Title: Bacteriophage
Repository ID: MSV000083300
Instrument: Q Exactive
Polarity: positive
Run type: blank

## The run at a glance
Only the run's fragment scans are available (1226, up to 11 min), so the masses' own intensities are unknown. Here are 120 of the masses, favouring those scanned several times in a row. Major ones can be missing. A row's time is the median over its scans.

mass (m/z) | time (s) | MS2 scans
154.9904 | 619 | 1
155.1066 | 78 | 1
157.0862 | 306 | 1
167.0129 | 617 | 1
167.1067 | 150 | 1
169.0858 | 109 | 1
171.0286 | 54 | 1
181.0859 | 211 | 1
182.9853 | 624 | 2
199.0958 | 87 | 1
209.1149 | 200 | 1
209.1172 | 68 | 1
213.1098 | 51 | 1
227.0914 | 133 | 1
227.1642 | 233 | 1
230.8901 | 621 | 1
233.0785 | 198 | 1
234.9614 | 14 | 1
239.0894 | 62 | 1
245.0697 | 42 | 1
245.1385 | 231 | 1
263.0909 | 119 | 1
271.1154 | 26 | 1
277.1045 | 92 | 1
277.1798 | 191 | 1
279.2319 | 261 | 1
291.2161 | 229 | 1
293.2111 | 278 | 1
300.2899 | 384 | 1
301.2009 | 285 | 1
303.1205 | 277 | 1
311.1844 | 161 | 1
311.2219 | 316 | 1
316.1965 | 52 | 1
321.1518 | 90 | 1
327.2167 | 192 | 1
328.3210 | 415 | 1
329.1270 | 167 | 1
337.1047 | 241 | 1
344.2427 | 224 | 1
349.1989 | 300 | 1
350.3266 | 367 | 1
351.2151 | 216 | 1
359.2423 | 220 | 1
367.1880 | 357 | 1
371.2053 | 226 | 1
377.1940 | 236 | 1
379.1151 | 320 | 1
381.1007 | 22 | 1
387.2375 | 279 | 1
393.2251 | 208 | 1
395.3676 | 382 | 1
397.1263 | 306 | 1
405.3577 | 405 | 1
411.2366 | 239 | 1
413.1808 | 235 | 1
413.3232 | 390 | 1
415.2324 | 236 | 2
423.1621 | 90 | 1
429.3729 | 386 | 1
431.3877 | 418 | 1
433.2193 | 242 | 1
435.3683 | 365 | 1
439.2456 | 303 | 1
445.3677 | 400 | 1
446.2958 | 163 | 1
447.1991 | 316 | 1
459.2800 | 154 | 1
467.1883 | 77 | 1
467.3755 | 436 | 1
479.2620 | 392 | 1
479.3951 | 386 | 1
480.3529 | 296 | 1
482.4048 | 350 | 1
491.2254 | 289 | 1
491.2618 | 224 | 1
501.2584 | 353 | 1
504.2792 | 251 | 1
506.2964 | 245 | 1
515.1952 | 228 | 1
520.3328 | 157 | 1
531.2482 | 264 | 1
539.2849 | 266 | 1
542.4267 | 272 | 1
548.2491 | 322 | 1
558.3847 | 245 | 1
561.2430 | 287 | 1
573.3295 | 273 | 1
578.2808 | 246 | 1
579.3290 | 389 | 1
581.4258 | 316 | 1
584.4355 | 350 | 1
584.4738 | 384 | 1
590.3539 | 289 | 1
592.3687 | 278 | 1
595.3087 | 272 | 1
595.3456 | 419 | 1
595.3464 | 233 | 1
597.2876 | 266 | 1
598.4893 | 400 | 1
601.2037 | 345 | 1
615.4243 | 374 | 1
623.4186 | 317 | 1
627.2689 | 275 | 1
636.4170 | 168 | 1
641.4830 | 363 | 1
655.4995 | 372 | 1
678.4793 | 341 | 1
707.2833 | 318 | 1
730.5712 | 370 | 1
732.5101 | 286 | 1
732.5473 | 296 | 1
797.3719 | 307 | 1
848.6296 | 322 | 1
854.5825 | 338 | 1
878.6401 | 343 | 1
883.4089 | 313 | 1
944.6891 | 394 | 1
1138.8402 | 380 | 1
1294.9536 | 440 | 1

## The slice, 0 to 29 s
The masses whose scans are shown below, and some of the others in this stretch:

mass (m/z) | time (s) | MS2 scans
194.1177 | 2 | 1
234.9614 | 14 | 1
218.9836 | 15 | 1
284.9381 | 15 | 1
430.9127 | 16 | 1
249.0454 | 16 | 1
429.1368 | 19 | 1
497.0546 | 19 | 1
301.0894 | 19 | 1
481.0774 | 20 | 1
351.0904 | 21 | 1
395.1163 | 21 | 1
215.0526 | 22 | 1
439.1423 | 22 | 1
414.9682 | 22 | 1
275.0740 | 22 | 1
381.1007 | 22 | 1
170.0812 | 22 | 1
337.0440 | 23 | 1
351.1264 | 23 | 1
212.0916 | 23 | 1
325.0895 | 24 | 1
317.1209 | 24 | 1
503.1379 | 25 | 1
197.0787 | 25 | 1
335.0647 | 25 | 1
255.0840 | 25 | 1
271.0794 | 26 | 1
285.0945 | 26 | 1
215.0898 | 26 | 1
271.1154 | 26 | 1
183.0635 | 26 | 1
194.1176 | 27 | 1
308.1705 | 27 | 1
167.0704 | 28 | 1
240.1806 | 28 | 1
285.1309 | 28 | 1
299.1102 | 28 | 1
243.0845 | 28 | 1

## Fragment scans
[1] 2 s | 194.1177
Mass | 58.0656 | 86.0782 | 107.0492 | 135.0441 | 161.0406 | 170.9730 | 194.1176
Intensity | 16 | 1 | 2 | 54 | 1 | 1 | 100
Ion C11H16NO2+, likely [M]+ of C11H16NO2; structure open. Confidence 0.88.
Possible structures for C11H16NO2 [M]+ (probability): (4-carboxyphenyl)methyl-trimethylazanium, C[N+](C)(C)Cc1ccc(C(=O)O)cc1: 0.51 | (3-carboxyphenyl)methyl-trimethylazanium, C[N+](C)(C)Cc1cccc(C(=O)O)c1: 0.06 | something else: 0.43
Fragment ions: m/z 58.0656 C3H8N+ | m/z 107.0492 C7H7O+ (loss of C4H9NO) | m/z 135.0441 C8H7O2+ (loss of C3H9N) | m/z 194.1176 precursor

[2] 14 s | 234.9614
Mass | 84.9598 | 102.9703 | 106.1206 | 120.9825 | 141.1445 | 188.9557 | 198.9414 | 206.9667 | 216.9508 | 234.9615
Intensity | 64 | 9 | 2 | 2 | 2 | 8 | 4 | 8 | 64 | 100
Likely inorganic or metal-containing ion. Confidence 0.80.

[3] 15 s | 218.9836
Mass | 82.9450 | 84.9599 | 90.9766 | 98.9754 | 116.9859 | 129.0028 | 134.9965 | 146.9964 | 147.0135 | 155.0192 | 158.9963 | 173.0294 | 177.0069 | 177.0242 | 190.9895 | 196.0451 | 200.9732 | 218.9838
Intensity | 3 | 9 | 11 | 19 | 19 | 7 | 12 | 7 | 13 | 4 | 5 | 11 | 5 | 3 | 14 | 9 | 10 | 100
Likely inorganic or metal-containing ion. This scan alone may not settle the call. Confidence 0.78.

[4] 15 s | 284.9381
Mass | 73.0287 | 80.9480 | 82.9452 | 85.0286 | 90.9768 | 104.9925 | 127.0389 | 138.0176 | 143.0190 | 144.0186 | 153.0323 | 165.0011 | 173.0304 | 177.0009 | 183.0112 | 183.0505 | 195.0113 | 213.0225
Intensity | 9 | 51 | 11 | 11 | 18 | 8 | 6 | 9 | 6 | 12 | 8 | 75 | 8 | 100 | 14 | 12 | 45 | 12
Fragments with one fitting formula: 73.0287 C3H5O2+. Formula: undetermined. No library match.

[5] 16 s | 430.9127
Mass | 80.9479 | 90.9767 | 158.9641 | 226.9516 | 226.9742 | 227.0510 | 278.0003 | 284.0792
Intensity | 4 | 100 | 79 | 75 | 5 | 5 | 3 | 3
Likely salt cluster ion. Confidence 0.80.

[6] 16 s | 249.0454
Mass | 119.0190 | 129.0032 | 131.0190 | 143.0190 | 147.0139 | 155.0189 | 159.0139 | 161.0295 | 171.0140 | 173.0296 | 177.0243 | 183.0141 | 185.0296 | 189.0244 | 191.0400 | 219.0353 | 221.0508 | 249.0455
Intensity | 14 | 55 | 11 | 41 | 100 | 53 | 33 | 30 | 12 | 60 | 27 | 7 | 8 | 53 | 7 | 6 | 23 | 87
Losses from the precursor: CO to 221.0508, C2H4O2 to 189.0244. Formula: undetermined. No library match.

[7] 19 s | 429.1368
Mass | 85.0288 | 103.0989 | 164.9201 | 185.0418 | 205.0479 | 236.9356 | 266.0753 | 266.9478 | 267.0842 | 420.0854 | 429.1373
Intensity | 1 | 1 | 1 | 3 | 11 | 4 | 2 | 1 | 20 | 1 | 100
Ion C17H26NaO11+, likely [M+Na]+ of C17H26O11; structure open. Confidence 0.77.
Possible structures for C17H26O11 [M+Na]+ (probability): COc1cc(C(O)C(O)CO)cc(OC)c1OC1OC(CO)C(O)C(O)C1O: 0.48 | something else: 0.52
Fragment ions: m/z 85.0288 C4H5O2+ | m/z 185.0418 C6H10NaO5+ | m/z 205.0479 C9H10NaO4+ | m/z 266.0753 C11H15NaO6+• | m/z 267.0842 C11H16NaO6+ | m/z 429.1373 precursor

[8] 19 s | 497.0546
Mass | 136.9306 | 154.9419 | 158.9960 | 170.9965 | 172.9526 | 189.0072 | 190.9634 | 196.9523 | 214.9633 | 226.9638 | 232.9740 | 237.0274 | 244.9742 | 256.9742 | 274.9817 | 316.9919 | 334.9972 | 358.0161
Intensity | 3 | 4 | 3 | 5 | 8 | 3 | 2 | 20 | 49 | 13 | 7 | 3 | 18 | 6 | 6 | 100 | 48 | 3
Likely inorganic or metal-containing ion. Confidence 0.80.

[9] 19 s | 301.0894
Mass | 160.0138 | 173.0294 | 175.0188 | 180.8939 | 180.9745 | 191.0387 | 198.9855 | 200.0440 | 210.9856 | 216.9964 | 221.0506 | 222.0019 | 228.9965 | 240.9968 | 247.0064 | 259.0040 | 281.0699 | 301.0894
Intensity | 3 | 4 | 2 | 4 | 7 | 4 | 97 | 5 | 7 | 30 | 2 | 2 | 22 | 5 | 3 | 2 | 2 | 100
Tentative formulas, best first: C11H18NaO8+ 0.08. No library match.

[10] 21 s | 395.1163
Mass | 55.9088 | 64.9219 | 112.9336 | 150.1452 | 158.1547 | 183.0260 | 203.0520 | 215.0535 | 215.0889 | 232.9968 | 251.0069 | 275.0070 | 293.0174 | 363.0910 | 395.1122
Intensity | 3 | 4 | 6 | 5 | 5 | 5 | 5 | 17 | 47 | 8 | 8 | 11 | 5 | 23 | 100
Losses from the precursor: CH4O to 363.0910, C6H12O6 to 215.0535. Formula: undetermined. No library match.

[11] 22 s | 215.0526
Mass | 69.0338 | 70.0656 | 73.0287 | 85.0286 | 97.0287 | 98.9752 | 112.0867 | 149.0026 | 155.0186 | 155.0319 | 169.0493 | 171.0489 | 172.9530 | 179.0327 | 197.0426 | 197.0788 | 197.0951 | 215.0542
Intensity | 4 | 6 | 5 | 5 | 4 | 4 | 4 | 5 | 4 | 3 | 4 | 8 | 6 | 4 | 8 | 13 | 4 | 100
Losses from the precursor: H2O to 197.0426, 2 H2O to 179.0327, C2H4O2 to 155.0319. Fragments with one fitting formula: 85.0286 C4H5O2+, 73.0287 C3H5O2+, 69.0338 C4H5O+. Formula: undetermined. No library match.

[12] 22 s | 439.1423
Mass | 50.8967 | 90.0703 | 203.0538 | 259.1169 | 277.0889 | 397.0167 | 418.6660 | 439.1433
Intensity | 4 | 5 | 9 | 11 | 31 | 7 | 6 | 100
Tentative composition C15H28NaO13+. Confidence 0.85.
Possible structures for C15H28O13 [M+Na]+ (probability): OCC(O)COC1OC(CO)C(OC2OC(CO)C(O)C(O)C2O)C(O)C1O: 0.12 | 2-(D-glucopyranosyloxy)-3-hydroxypropyl D-galactopyranoside, OCC(COC1OC(CO)C(O)C(O)C1O)OC1OC(CO)C(O)C(O)C1O: 0.05 | OCC(O)COC1C(O)C(CO)OC(OC2OC(CO)C(O)C(O)C2O)C1O: 0.04 | something else: 0.79
Fragment ions: m/z 259.1169 C12H19O6+ | m/z 277.0889 C9H18NaO8+ | m/z 439.1433 precursor

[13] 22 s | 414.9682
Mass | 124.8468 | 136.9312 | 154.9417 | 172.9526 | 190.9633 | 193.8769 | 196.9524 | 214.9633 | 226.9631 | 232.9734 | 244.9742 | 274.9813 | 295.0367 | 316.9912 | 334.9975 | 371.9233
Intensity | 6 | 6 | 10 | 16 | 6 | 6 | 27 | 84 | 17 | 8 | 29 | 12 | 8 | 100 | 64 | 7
Likely inorganic or metal-containing ion. Confidence 0.80.

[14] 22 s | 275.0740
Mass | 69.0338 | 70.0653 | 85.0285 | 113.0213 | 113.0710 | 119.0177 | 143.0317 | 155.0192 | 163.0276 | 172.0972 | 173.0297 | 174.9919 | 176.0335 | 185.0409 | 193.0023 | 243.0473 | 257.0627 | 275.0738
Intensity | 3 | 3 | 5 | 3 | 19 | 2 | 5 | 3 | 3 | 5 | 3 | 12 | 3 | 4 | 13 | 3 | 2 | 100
Losses from the precursor: H2O to 257.0627, CH4O to 243.0473, C5H8O4 to 143.0317, C6H10O5 to 113.0213. Fragments with one fitting formula: 113.0710 C5H9N2O+, 85.0285 C4H5O2+, 70.0653 C4H8N+, 69.0338 C4H5O+. Formula: undetermined. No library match.

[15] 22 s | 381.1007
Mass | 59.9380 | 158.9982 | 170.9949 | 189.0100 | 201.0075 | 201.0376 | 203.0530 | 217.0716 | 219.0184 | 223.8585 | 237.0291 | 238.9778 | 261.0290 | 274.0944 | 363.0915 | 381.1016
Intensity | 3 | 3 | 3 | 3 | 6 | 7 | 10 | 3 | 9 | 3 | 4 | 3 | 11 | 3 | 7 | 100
Losses from the precursor: H2O to 363.0915, C6H12O6 to 201.0376. Formula: undetermined. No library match.

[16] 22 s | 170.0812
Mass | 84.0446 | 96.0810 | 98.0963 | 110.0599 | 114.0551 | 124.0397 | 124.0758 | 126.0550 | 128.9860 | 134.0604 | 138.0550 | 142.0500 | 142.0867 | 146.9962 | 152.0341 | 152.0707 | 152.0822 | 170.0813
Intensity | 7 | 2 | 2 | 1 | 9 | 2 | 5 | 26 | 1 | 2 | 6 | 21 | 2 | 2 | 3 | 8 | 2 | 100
Ion formula C8H12NO3+; adduct and structure open. Confidence 1.00.
Fragment ions: m/z 84.0446 C4H6NO+ (loss of C4H6O2) | m/z 96.0810 C6H10N+ (loss of C2H2O3) | m/z 98.0963 C6H12N+ (loss of C2O3) | m/z 110.0599 C6H8NO+ (loss of C2H4O2) | m/z 114.0551 C5H8NO2+ (loss of C3H4O) | m/z 124.0397 C6H6NO2+ (loss of C2H6O) | m/z 124.0758 C7H10NO+ (loss of CH2O2) | m/z 126.0550 C6H8NO2+ (loss of C2H4O) | m/z 134.0604 C8H8NO+ (loss of 2 H2O) | m/z 138.0550 C7H8NO2+ (loss of CH4O) | m/z 142.0500 C6H8NO3+ (loss of C2H4) | m/z 142.0867 C7H12NO2+ (loss of CO) | m/z 152.0707 C8H10NO2+ (loss of H2O) | m/z 170.0813 precursor

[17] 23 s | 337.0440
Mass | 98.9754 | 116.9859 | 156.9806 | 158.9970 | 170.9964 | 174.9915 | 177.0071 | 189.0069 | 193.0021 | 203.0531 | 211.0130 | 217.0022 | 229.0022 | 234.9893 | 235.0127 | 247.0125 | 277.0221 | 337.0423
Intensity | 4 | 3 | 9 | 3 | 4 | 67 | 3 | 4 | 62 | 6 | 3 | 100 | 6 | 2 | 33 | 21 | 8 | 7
Likely metal adduct ion. Confidence 0.84.

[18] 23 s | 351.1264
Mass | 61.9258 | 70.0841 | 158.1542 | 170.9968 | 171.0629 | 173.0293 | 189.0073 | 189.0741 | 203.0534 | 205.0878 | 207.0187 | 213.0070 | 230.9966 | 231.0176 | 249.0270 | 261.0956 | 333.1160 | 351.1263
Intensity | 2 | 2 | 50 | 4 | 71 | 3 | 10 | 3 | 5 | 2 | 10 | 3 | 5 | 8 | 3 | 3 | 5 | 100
Losses from the precursor: C6H12O6 to 171.0629. Formula: undetermined. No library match.

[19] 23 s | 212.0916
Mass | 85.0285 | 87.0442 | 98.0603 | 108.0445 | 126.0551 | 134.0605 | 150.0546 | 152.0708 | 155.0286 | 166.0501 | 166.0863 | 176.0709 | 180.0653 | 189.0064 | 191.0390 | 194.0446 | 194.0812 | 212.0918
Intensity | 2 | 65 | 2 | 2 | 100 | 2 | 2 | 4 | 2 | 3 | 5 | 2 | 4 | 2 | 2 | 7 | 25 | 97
Ion C10H14NO4+, likely [M+H]+ of C10H13NO4; structure open. Confidence 0.90.
Possible structures for C10H13NO4 [M+H]+ (probability): 4-(3-hydroxy-2-methyl-4-oxo-1-pyridinyl)butanoic acid, Cc1c(O)c(=O)ccn1CCCC(=O)O: 0.12 | 4-[5-hydroxy-2-(hydroxymethyl)pyridin-1-ium-1-yl]butanoate, O=C([O-])CCC[n+]1cc(O)ccc1CO: 0.04 | something else: 0.84
Fragment ions: m/z 87.0442 C4H7O2+ | m/z 126.0551 C6H8NO2+ (loss of C4H6O2) | m/z 166.0863 C9H12NO2+ (loss of CH2O2) | m/z 180.0653 C9H10NO3+ (loss of CH4O) | m/z 194.0812 C10H12NO3+ (loss of H2O) | m/z 212.0918 precursor

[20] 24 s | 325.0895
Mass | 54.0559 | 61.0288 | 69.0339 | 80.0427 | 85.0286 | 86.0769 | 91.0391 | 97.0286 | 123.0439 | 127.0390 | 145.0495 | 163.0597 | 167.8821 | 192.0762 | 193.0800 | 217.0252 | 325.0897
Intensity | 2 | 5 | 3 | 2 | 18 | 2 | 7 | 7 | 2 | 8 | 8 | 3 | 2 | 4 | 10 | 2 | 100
Fragments with one fitting formula: 145.0495 C6H9O4+, 127.0390 C6H7O3+, 123.0439 C7H7O2+, 97.0286 C5H5O2+, 91.0391 C3H7O3+, 85.0286 C4H5O2+, 69.0339 C4H5O+, 61.0288 C2H5O2+. Formula: undetermined. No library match.

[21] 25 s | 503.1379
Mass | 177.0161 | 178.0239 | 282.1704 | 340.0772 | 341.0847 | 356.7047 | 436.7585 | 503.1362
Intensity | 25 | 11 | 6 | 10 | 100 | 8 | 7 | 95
Ion C19H28NaO14+, likely [M+Na]+ of C19H28O14; structure open. Confidence 0.97. Class: Organooxygen compounds.
Possible structures for C19H28O14 [M+Na]+ (probability): COc1cc(O)cc(OC2OC(CO)C(O)C(O)C2O)c1OC1OC(CO)C(O)C(O)C1O (in silico): 0.11 | COc1c(OC2OC(CO)C(O)C(O)C2O)ccc(OC2OC(CO)C(O)C(O)C2O)c1O (in silico): 0.04 | COc1cc(OC2OC(CO)C(O)C(O)C2O)cc(O)c1OC1OC(CO)C(O)C(O)C1O (in silico): 0.04 | something else: 0.81
Fragment ions: m/z 177.0161 C7H6NaO4+ | m/z 178.0239 C7H7NaO4+• | m/z 341.0847 C13H18NaO9+ | m/z 503.1362 precursor

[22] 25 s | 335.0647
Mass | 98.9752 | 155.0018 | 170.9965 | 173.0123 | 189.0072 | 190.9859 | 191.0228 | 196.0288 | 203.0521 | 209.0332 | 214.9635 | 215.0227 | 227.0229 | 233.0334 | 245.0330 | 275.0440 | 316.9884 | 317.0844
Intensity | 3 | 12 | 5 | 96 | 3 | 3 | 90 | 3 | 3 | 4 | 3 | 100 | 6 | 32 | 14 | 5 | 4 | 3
Losses from the precursor: C6H10O5 to 173.0123, C6H12O6 to 155.0018. Formula: undetermined. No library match.

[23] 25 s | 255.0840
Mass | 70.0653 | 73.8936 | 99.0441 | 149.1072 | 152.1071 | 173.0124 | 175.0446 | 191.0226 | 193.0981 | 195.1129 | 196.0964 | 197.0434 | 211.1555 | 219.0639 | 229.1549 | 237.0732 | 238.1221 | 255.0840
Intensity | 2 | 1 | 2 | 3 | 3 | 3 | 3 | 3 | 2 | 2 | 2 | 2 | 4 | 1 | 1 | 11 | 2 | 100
Losses from the precursor: H2O to 237.0732, 2 H2O to 219.0639. Fragments with one fitting formula: 99.0441 C5H7O2+, 70.0653 C4H8N+. Often a marker: 70.0653 (proline immonium); isomers are possible. Formula: undetermined. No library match.

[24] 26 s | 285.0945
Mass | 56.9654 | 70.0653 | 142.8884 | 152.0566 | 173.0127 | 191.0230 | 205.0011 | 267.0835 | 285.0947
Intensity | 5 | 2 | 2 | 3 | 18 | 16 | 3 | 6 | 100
Losses from the precursor: H2O to 267.0835. Fragments with one fitting formula: 70.0653 C4H8N+. Formula: undetermined. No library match.

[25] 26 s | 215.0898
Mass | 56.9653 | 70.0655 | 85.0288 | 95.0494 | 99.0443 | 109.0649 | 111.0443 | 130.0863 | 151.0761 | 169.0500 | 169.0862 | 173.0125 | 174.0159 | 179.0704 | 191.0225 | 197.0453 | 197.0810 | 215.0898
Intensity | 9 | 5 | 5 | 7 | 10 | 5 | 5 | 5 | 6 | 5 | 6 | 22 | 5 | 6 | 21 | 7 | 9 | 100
Fragments with one fitting formula: 169.0862 C9H13O3+, 111.0443 C6H7O2+, 109.0649 C7H9O+, 99.0443 C5H7O2+, 95.0494 C6H7O+, 70.0655 C4H8N+. Often a marker: 70.0655 (proline immonium); isomers are possible. Formula: undetermined. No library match.

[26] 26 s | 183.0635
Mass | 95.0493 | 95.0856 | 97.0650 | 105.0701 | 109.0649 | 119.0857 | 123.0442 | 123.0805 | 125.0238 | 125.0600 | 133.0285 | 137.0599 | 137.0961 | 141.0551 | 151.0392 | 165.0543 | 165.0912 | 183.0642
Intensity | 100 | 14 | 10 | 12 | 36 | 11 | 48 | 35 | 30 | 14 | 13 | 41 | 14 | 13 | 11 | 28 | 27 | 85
Fragments with one fitting formula: 141.0551 C7H9O3+, 137.0599 C8H9O2+, 125.0238 C6H5O3+, 123.0805 C8H11O+, 123.0442 C7H7O2+, 109.0649 C7H9O+, 105.0701 C8H9+, 97.0650 C6H9O+, 95.0856 C7H11+, 95.0493 C6H7O+. Formula: undetermined. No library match.

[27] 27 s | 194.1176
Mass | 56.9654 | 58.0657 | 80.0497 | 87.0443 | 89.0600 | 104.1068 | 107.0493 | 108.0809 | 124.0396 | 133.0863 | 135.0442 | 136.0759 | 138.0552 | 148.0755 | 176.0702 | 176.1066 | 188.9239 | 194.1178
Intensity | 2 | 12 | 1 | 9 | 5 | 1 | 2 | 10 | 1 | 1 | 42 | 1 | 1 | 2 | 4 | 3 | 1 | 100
Ion formula C11H16NO2+; adduct and structure open. Confidence 1.00.
Fragment ions: m/z 58.0657 C3H8N+ | m/z 87.0443 C4H7O2+ | m/z 107.0493 C7H7O+ (loss of C4H9NO) | m/z 108.0809 C7H10N+ (loss of C4H6O2) | m/z 135.0442 C8H7O2+ (loss of C3H9N) | m/z 148.0755 C9H10NO+ (loss of C2H6O) | m/z 176.1066 C11H14NO+ (loss of H2O) | m/z 194.1178 precursor

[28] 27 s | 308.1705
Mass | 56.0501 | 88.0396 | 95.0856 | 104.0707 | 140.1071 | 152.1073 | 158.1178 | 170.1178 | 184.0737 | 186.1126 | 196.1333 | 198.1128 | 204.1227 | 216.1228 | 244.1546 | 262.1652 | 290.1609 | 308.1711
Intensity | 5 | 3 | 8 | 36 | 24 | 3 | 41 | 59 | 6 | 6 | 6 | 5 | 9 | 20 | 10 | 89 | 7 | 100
Ion C13H26NO7+, likely [M+H]+ of C13H25NO7; structure open. Confidence 0.98. Class: Carboxylic acids and derivatives.
Possible structures for C13H25NO7 [M+H]+ (probability): O=C(O)CCCCCCC(NCC(O)C(O)CO)C(=O)O (in silico): 0.22 | something else: 0.78
Fragment ions: m/z 56.0501 C3H6N+ | m/z 95.0856 C7H11+ | m/z 104.0707 C4H10NO2+ | m/z 140.1071 C8H14NO+ | m/z 158.1178 C8H16NO2+ | m/z 170.1178 C9H16NO2+ | m/z 186.1126 C9H16NO3+ | m/z 196.1333 C11H18NO2+ | m/z 198.1128 C10H16NO3+ | m/z 204.1227 C9H18NO4+ | m/z 216.1228 C10H18NO4+ (loss of C3H8O3) | m/z 244.1546 C12H22NO4+ (loss of CH2O2 + H2O) | m/z 262.1652 C12H24NO5+ (loss of CH2O2) | m/z 290.1609 C13H24NO6+ (loss of H2O) | m/z 308.1711 precursor

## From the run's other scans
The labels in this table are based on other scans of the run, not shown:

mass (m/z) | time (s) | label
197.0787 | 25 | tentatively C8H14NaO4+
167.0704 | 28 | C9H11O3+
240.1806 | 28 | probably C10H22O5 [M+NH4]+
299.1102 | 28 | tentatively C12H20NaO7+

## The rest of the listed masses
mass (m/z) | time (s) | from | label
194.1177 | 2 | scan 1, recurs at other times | probably C11H16NO2 [M]+ (perhaps background, or a peak's tail)
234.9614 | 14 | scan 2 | probably an inorganic or metal-containing ion
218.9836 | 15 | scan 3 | probably an inorganic or metal-containing ion
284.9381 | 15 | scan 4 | unknown
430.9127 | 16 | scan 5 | probably a salt cluster ion
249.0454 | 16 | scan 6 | unknown
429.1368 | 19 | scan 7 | probably C17H26O11 [M+Na]+
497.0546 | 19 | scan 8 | probably an inorganic or metal-containing ion
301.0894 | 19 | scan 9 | unknown
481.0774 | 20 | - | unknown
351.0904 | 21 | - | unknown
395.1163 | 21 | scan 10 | unknown
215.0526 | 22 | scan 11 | unknown
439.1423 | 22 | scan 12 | tentatively C15H28NaO13+
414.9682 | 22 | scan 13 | probably an inorganic or metal-containing ion
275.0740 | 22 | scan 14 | unknown
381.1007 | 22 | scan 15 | unknown
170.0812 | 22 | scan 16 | C8H12NO3+
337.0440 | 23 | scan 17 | probably a metal adduct ion
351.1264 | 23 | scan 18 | unknown
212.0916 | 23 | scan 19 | probably C10H13NO4 [M+H]+
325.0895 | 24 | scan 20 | unknown
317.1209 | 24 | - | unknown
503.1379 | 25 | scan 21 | probably C19H28O14 [M+Na]+
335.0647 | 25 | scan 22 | unknown
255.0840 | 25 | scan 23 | unknown
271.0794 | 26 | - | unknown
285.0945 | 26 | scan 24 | unknown
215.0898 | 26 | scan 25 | unknown
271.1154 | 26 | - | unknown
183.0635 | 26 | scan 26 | unknown
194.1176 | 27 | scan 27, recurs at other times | C11H16NO2+ (perhaps background, or a peak's tail)
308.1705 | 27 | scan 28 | probably C13H25NO7 [M+H]+
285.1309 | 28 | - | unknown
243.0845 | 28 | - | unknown